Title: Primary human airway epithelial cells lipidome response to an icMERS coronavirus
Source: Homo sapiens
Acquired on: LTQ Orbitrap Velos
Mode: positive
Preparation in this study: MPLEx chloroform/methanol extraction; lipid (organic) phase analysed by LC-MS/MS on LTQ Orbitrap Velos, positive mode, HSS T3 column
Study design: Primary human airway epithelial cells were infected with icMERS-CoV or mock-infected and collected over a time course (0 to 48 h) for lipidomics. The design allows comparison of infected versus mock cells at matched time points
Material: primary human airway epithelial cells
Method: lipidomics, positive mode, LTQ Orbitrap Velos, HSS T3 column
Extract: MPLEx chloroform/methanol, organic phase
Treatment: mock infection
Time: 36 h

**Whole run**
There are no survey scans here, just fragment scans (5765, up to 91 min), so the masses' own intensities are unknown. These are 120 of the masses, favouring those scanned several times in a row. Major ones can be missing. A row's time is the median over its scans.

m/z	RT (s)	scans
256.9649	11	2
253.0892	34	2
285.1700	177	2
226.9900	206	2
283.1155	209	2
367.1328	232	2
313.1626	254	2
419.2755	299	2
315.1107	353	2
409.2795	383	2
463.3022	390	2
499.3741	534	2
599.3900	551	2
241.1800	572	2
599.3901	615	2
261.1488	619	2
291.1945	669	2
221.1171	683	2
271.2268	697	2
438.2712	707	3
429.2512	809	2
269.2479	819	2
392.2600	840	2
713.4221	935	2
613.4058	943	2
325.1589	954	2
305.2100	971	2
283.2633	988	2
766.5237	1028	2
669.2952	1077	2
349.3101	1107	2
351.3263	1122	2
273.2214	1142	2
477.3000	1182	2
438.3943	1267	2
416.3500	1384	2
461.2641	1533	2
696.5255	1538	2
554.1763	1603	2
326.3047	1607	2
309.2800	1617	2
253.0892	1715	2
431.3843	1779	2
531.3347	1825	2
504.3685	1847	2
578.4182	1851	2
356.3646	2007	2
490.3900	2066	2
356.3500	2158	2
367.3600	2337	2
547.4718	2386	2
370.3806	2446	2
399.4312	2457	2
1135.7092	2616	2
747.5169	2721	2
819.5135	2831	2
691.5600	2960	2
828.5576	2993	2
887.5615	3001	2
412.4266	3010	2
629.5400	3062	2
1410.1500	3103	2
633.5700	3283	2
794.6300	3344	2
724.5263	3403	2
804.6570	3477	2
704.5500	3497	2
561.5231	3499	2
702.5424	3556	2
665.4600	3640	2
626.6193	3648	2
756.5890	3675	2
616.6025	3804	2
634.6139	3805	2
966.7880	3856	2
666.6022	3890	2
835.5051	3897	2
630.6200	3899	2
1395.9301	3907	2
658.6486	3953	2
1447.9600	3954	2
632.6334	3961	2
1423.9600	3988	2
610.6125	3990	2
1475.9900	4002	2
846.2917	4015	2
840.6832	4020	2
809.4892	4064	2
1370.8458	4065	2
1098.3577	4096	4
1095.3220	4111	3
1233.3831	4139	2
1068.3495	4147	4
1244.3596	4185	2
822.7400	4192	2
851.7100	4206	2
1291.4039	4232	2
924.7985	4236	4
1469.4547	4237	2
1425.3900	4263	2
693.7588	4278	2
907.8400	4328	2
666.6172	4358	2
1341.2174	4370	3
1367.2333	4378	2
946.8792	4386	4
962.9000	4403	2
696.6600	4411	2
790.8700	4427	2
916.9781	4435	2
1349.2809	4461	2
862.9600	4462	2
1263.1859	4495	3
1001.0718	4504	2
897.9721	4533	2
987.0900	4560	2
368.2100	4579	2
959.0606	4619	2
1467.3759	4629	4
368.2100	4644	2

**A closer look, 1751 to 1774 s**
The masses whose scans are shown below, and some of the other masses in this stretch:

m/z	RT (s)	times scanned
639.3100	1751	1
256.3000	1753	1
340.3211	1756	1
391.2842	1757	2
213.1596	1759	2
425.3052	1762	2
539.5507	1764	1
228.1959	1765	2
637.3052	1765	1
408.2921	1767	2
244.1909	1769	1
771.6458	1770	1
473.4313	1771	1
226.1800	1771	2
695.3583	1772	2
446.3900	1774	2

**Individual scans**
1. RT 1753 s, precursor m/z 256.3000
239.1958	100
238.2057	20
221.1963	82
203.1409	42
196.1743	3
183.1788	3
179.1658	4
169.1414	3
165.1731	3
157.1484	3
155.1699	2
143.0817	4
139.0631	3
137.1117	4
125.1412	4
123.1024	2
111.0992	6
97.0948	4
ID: Ion formula probably C17H38N+. Some main peaks are unassigned, so the spectrum may be mixed.

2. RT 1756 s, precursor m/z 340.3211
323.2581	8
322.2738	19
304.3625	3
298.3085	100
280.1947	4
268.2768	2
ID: Ion formula C21H42NO2+; adduct and structure open. This scan alone may not settle the call.
Assigned peaks: m/z 298.3085 C19H40NO+ (C2H2O lost)

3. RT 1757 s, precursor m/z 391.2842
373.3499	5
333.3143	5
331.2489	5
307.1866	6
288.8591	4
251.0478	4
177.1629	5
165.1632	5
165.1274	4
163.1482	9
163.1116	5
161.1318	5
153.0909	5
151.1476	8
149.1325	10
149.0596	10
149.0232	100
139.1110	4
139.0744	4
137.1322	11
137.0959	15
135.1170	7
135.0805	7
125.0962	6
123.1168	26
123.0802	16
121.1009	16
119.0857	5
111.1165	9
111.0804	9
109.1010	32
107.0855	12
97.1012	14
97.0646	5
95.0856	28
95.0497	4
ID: Likely formula C24H38O4 ([M+H]+, ion C24H39O4+).
Assigned peaks: m/z 95.0497 C6H7O+ | m/z 95.0856 C7H11+ | m/z 97.0646 C6H9O+ | m/z 97.1012 C7H13+ | m/z 107.0855 C8H11+ | m/z 109.1010 C8H13+ | m/z 111.0804 C7H11O+ | m/z 111.1165 C8H15+ | m/z 119.0857 C9H11+ | m/z 121.1009 C9H13+ | m/z 123.0802 C8H11O+ | m/z 123.1168 C9H15+ | m/z 125.0962 C8H13O+ | m/z 135.0805 C9H11O+ | m/z 135.1170 C10H15+ | m/z 137.0959 C9H13O+ | m/z 137.1322 C10H17+ | m/z 139.1110 C9H15O+ | m/z 149.0232 C8H5O3+ | m/z 149.0596 C9H9O2+ | m/z 149.1325 C11H17+ | m/z 151.1476 C11H19+ | m/z 153.0909 C9H13O2+ | m/z 161.1318 C12H17+ | m/z 163.1116 C11H15O+ | m/z 163.1482 C12H19+ | m/z 165.1632 C12H21+ | m/z 177.1629 C13H21+

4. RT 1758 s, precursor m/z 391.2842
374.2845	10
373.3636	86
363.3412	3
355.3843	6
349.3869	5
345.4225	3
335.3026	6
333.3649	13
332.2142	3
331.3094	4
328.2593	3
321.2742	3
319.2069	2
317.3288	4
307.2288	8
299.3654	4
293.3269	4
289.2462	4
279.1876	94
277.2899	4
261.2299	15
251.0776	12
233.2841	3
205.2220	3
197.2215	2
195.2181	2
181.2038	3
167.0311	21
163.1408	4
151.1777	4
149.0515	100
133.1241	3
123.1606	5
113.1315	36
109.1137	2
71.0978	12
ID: Ion formula C24H39O4+; adduct and structure open. This scan alone may not settle the call. Some main peaks are unassigned, so the spectrum may be mixed.

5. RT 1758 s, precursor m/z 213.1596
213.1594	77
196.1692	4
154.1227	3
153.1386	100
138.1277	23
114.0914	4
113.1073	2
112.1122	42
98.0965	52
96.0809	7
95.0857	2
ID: Likely formula C11H20N2O2 ([M+H]+, ion C11H21N2O2+).
Assigned peaks: m/z 96.0809 C6H10N+ | m/z 98.0965 C6H12N+ | m/z 112.1122 C7H14N+ | m/z 138.1277 C9H16N+ (C2H5NO2 lost) | m/z 153.1386 C9H17N2+ (C2H4O2 lost) | m/z 213.1594 precursor

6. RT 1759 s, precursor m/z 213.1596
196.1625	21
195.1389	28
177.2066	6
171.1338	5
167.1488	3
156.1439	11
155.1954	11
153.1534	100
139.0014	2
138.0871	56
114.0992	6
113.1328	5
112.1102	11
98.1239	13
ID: Ion formula probably C11H21N2O2+. Some main peaks are unassigned, so the spectrum may be mixed.

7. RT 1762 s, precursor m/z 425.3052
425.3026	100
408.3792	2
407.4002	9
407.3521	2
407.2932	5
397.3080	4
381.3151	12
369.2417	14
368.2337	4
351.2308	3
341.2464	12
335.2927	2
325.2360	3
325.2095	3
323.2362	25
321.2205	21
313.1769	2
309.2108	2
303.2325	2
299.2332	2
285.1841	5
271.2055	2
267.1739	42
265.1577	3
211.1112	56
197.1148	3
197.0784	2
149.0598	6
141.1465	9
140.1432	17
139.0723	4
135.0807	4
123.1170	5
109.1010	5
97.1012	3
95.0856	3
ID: Ion formula probably C28H41O3+.
Assigned peaks: m/z 95.0856 C7H11+ | m/z 97.1012 C7H13+ | m/z 109.1010 C8H13+ | m/z 123.1170 C9H15+ | m/z 135.0807 C9H11O+ | m/z 149.0598 C9H9O2+ | m/z 211.1112 C15H15O+ | m/z 265.1577 C19H21O+ | m/z 267.1739 C19H23O+ | m/z 271.2055 C19H27O+ | m/z 285.1841 C19H25O2+ | m/z 321.2205 C23H29O+ | m/z 323.2362 C23H31O+ | m/z 341.2464 C23H33O2+ (C5H8O lost) | m/z 351.2308 C24H31O2+ (C4H10O lost) | m/z 369.2417 C24H33O3+ (C4H8 lost) | m/z 381.3151 C27H41O+ (CO2 lost) | m/z 397.3080 C27H41O2+ (CO lost) | m/z 407.2932 C28H39O2+ (H2O lost) | m/z 425.3026 precursor

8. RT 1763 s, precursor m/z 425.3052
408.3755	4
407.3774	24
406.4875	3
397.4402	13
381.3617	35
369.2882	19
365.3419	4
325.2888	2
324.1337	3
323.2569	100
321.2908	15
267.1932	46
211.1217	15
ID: Ion formula probably C28H41O3+. This scan alone may not settle the call.

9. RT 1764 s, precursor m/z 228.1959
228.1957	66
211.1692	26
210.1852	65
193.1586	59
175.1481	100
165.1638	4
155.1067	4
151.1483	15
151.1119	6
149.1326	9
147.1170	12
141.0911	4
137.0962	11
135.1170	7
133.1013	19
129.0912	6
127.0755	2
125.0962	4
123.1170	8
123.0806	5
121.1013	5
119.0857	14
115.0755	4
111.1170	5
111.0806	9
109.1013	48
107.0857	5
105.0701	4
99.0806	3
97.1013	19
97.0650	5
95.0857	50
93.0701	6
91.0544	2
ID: Ion formula C13H26NO2+; adduct and structure open.
Assigned peaks: m/z 93.0701 C7H9+ | m/z 95.0857 C7H11+ | m/z 97.0650 C6H9O+ | m/z 97.1013 C7H13+ | m/z 107.0857 C8H11+ | m/z 109.1013 C8H13+ | m/z 111.0806 C7H11O+ | m/z 111.1170 C8H15+ | m/z 119.0857 C9H11+ | m/z 121.1013 C9H13+ | m/z 123.0806 C8H11O+ | m/z 123.1170 C9H15+ | m/z 129.0912 C7H13O2+ (C6H13N lost) | m/z 133.1013 C10H13+ | m/z 135.1170 C10H15+ | m/z 147.1170 C11H15+ | m/z 149.1326 C11H17+ | m/z 151.1119 C10H15O+ | m/z 151.1483 C11H19+ (C2H7NO2 lost) | m/z 165.1638 C12H21+ (CH5NO2 lost) | m/z 175.1481 C13H19+ (2 H2O + NH3 lost) | m/z 193.1586 C13H21O+ (H2O + NH3 lost) | m/z 210.1852 C13H24NO+ (H2O lost) | m/z 211.1692 C13H23O2+ (NH3 lost) | m/z 228.1957 precursor

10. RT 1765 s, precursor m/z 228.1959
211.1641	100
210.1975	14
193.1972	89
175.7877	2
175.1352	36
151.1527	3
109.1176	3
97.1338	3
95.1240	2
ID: Ion formula C13H26NO2+; adduct and structure open. This scan alone may not settle the call. Some main peaks are unassigned, so the spectrum may be mixed.

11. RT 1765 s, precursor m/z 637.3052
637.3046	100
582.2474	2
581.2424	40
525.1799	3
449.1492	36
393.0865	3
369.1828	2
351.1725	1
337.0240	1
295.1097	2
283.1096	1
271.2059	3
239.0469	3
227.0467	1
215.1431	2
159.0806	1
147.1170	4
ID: Ion formula probably C33H51O8P2+.
Ranked candidates for C33H50O8P2 [M+H]+: CC(C)(C)c1ccc(OP2(=O)OCC3(CO2)COP(=O)(Oc2ccc(C(C)(C)C)cc2C(C)(C)C)OC3)c(C(C)(C)C)c1, p=0.41 | none of these, p=0.59
Assigned peaks: m/z 147.1170 C11H15+ | m/z 215.1431 C15H19O+ | m/z 239.0469 C11H12O4P+ | m/z 271.2059 C19H27O+ | m/z 369.1828 C19H30O5P+ | m/z 393.0865 C15H23O8P2+ | m/z 449.1492 C19H31O8P2+ | m/z 525.1799 C25H35O8P2+ | m/z 581.2424 C29H43O8P2+ (C4H8 lost) | m/z 637.3046 precursor

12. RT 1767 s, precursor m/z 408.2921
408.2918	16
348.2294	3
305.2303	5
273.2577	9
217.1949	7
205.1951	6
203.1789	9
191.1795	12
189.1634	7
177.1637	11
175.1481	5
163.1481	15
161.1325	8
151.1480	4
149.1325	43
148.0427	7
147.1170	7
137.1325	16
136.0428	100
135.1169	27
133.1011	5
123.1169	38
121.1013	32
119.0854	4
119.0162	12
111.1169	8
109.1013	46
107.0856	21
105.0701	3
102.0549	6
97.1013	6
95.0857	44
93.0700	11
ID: Likely formula C24H41NO2S ([M+H]+, ion C24H42NO2S+).
Ranked candidates for C24H41NO2S [M+H]+: COC(=O)C(N)CSCC=C(C)CCC=C(C)CCC=C(C)CCC=C(C)C, p=0.33 | COC(=O)C(CS)NCC=C(C)CCC=C(C)CCC=C(C)CCC=C(C)C, p=0.05 | COC(=O)C(N)CSC(C=C(C)CCC=C(C)C)CC=C(C)CCC=C(C)C, p=0.03 | none of these, p=0.59
Assigned peaks: m/z 93.0700 C7H9+ | m/z 95.0857 C7H11+ | m/z 97.1013 C7H13+ | m/z 102.0549 C4H8NO2+ | m/z 107.0856 C8H11+ | m/z 109.1013 C8H13+ | m/z 111.1169 C8H15+ | m/z 119.0162 C4H7O2S+ | m/z 119.0854 C9H11+ | m/z 121.1013 C9H13+ | m/z 123.1169 C9H15+ | m/z 133.1011 C10H13+ | m/z 135.1169 C10H15+ | m/z 136.0428 C4H10NO2S+ | m/z 137.1325 C10H17+ | m/z 147.1170 C11H15+ | m/z 148.0427 C5H10NO2S+ | m/z 149.1325 C11H17+ | m/z 161.1325 C12H17+ | m/z 163.1481 C12H19+ | m/z 175.1481 C13H19+ | m/z 177.1637 C13H21+ | m/z 189.1634 C14H21+ | m/z 191.1795 C14H23+ | m/z 203.1789 C15H23+ | m/z 205.1951 C15H25+ | m/z 217.1949 C16H25+ | m/z 273.2577 C20H33+ | m/z 305.2303 C20H33S+ | m/z 408.2918 precursor

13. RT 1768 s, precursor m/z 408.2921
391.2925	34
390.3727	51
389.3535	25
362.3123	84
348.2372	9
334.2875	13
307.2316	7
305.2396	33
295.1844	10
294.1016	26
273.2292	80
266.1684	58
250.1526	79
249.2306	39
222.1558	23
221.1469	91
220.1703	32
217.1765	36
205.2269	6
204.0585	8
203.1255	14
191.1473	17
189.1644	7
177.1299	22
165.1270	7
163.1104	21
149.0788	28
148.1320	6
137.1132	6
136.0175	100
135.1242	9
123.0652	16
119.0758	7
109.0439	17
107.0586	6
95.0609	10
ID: Ion formula C24H42NO2S+; adduct and structure open. This scan alone may not settle the call. Some main peaks are unassigned, so the spectrum may be mixed.

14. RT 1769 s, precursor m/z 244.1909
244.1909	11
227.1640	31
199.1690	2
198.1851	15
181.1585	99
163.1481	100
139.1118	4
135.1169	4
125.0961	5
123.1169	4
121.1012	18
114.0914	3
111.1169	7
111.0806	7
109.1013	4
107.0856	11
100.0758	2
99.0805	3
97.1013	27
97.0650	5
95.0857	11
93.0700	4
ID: Ion formula C13H26NO3+; adduct and structure open.
Assigned peaks: m/z 93.0700 C7H9+ | m/z 95.0857 C7H11+ | m/z 97.0650 C6H9O+ | m/z 97.1013 C7H13+ | m/z 107.0856 C8H11+ | m/z 109.1013 C8H13+ | m/z 111.0806 C7H11O+ | m/z 111.1169 C8H15+ | m/z 121.1012 C9H13+ | m/z 123.1169 C9H15+ | m/z 125.0961 C8H13O+ | m/z 163.1481 C12H19+ | m/z 181.1585 C12H21O+ (CH5NO2 lost) | m/z 198.1851 C12H24NO+ (CH2O2 lost) | m/z 227.1640 C13H23O3+ (NH3 lost) | m/z 244.1909 precursor

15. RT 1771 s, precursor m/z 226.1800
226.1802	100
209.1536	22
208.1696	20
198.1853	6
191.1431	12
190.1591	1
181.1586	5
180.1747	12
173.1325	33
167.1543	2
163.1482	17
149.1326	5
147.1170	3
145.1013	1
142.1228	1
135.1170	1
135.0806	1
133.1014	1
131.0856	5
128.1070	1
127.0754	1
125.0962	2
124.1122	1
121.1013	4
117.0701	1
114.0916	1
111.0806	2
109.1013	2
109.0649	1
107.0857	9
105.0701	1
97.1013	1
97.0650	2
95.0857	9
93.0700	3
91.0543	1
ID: Ion formula C13H24NO2+; adduct and structure open.
Assigned peaks: m/z 93.0700 C7H9+ | m/z 95.0857 C7H11+ | m/z 97.0650 C6H9O+ | m/z 107.0857 C8H11+ | m/z 109.1013 C8H13+ | m/z 111.0806 C7H11O+ | m/z 121.1013 C9H13+ | m/z 125.0962 C8H13O+ | m/z 131.0856 C10H11+ | m/z 147.1170 C11H15+ | m/z 149.1326 C11H17+ (C2H7NO2 lost) | m/z 163.1482 C12H19+ (CH5NO2 lost) | m/z 173.1325 C13H17+ (2 H2O + NH3 lost) | m/z 180.1747 C12H22N+ (CH2O2 lost) | m/z 181.1586 C12H21O+ (CH3NO lost) | m/z 191.1431 C13H19O+ (H2O + NH3 lost) | m/z 198.1853 C12H24NO+ (CO lost) | m/z 208.1696 C13H22NO+ (H2O lost) | m/z 209.1536 C13H21O2+ (NH3 lost) | m/z 226.1802 precursor

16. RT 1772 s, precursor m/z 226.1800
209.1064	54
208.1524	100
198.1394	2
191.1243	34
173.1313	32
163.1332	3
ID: Ion formula C13H24NO2+; adduct and structure open. This scan alone may not settle the call. Some main peaks are unassigned, so the spectrum may be mixed.

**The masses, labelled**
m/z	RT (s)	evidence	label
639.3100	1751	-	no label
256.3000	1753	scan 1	tentatively C17H38N+ (the spectrum may be mixed)
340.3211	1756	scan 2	probably C21H42NO2+
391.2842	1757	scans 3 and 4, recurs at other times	probably C24H38O4 [M+H]+ (perhaps background, or a peak's tail)
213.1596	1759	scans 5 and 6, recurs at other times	probably C11H20N2O2 [M+H]+ (perhaps background, or a peak's tail)
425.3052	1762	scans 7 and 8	tentatively C28H41O3+
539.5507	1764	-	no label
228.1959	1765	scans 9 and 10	C13H26NO2+
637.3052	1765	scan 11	tentatively C33H51O8P2+
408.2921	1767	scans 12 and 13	probably C24H41NO2S [M+H]+
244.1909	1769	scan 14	C13H26NO3+
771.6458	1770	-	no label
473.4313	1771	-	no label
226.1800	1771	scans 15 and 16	C13H24NO2+
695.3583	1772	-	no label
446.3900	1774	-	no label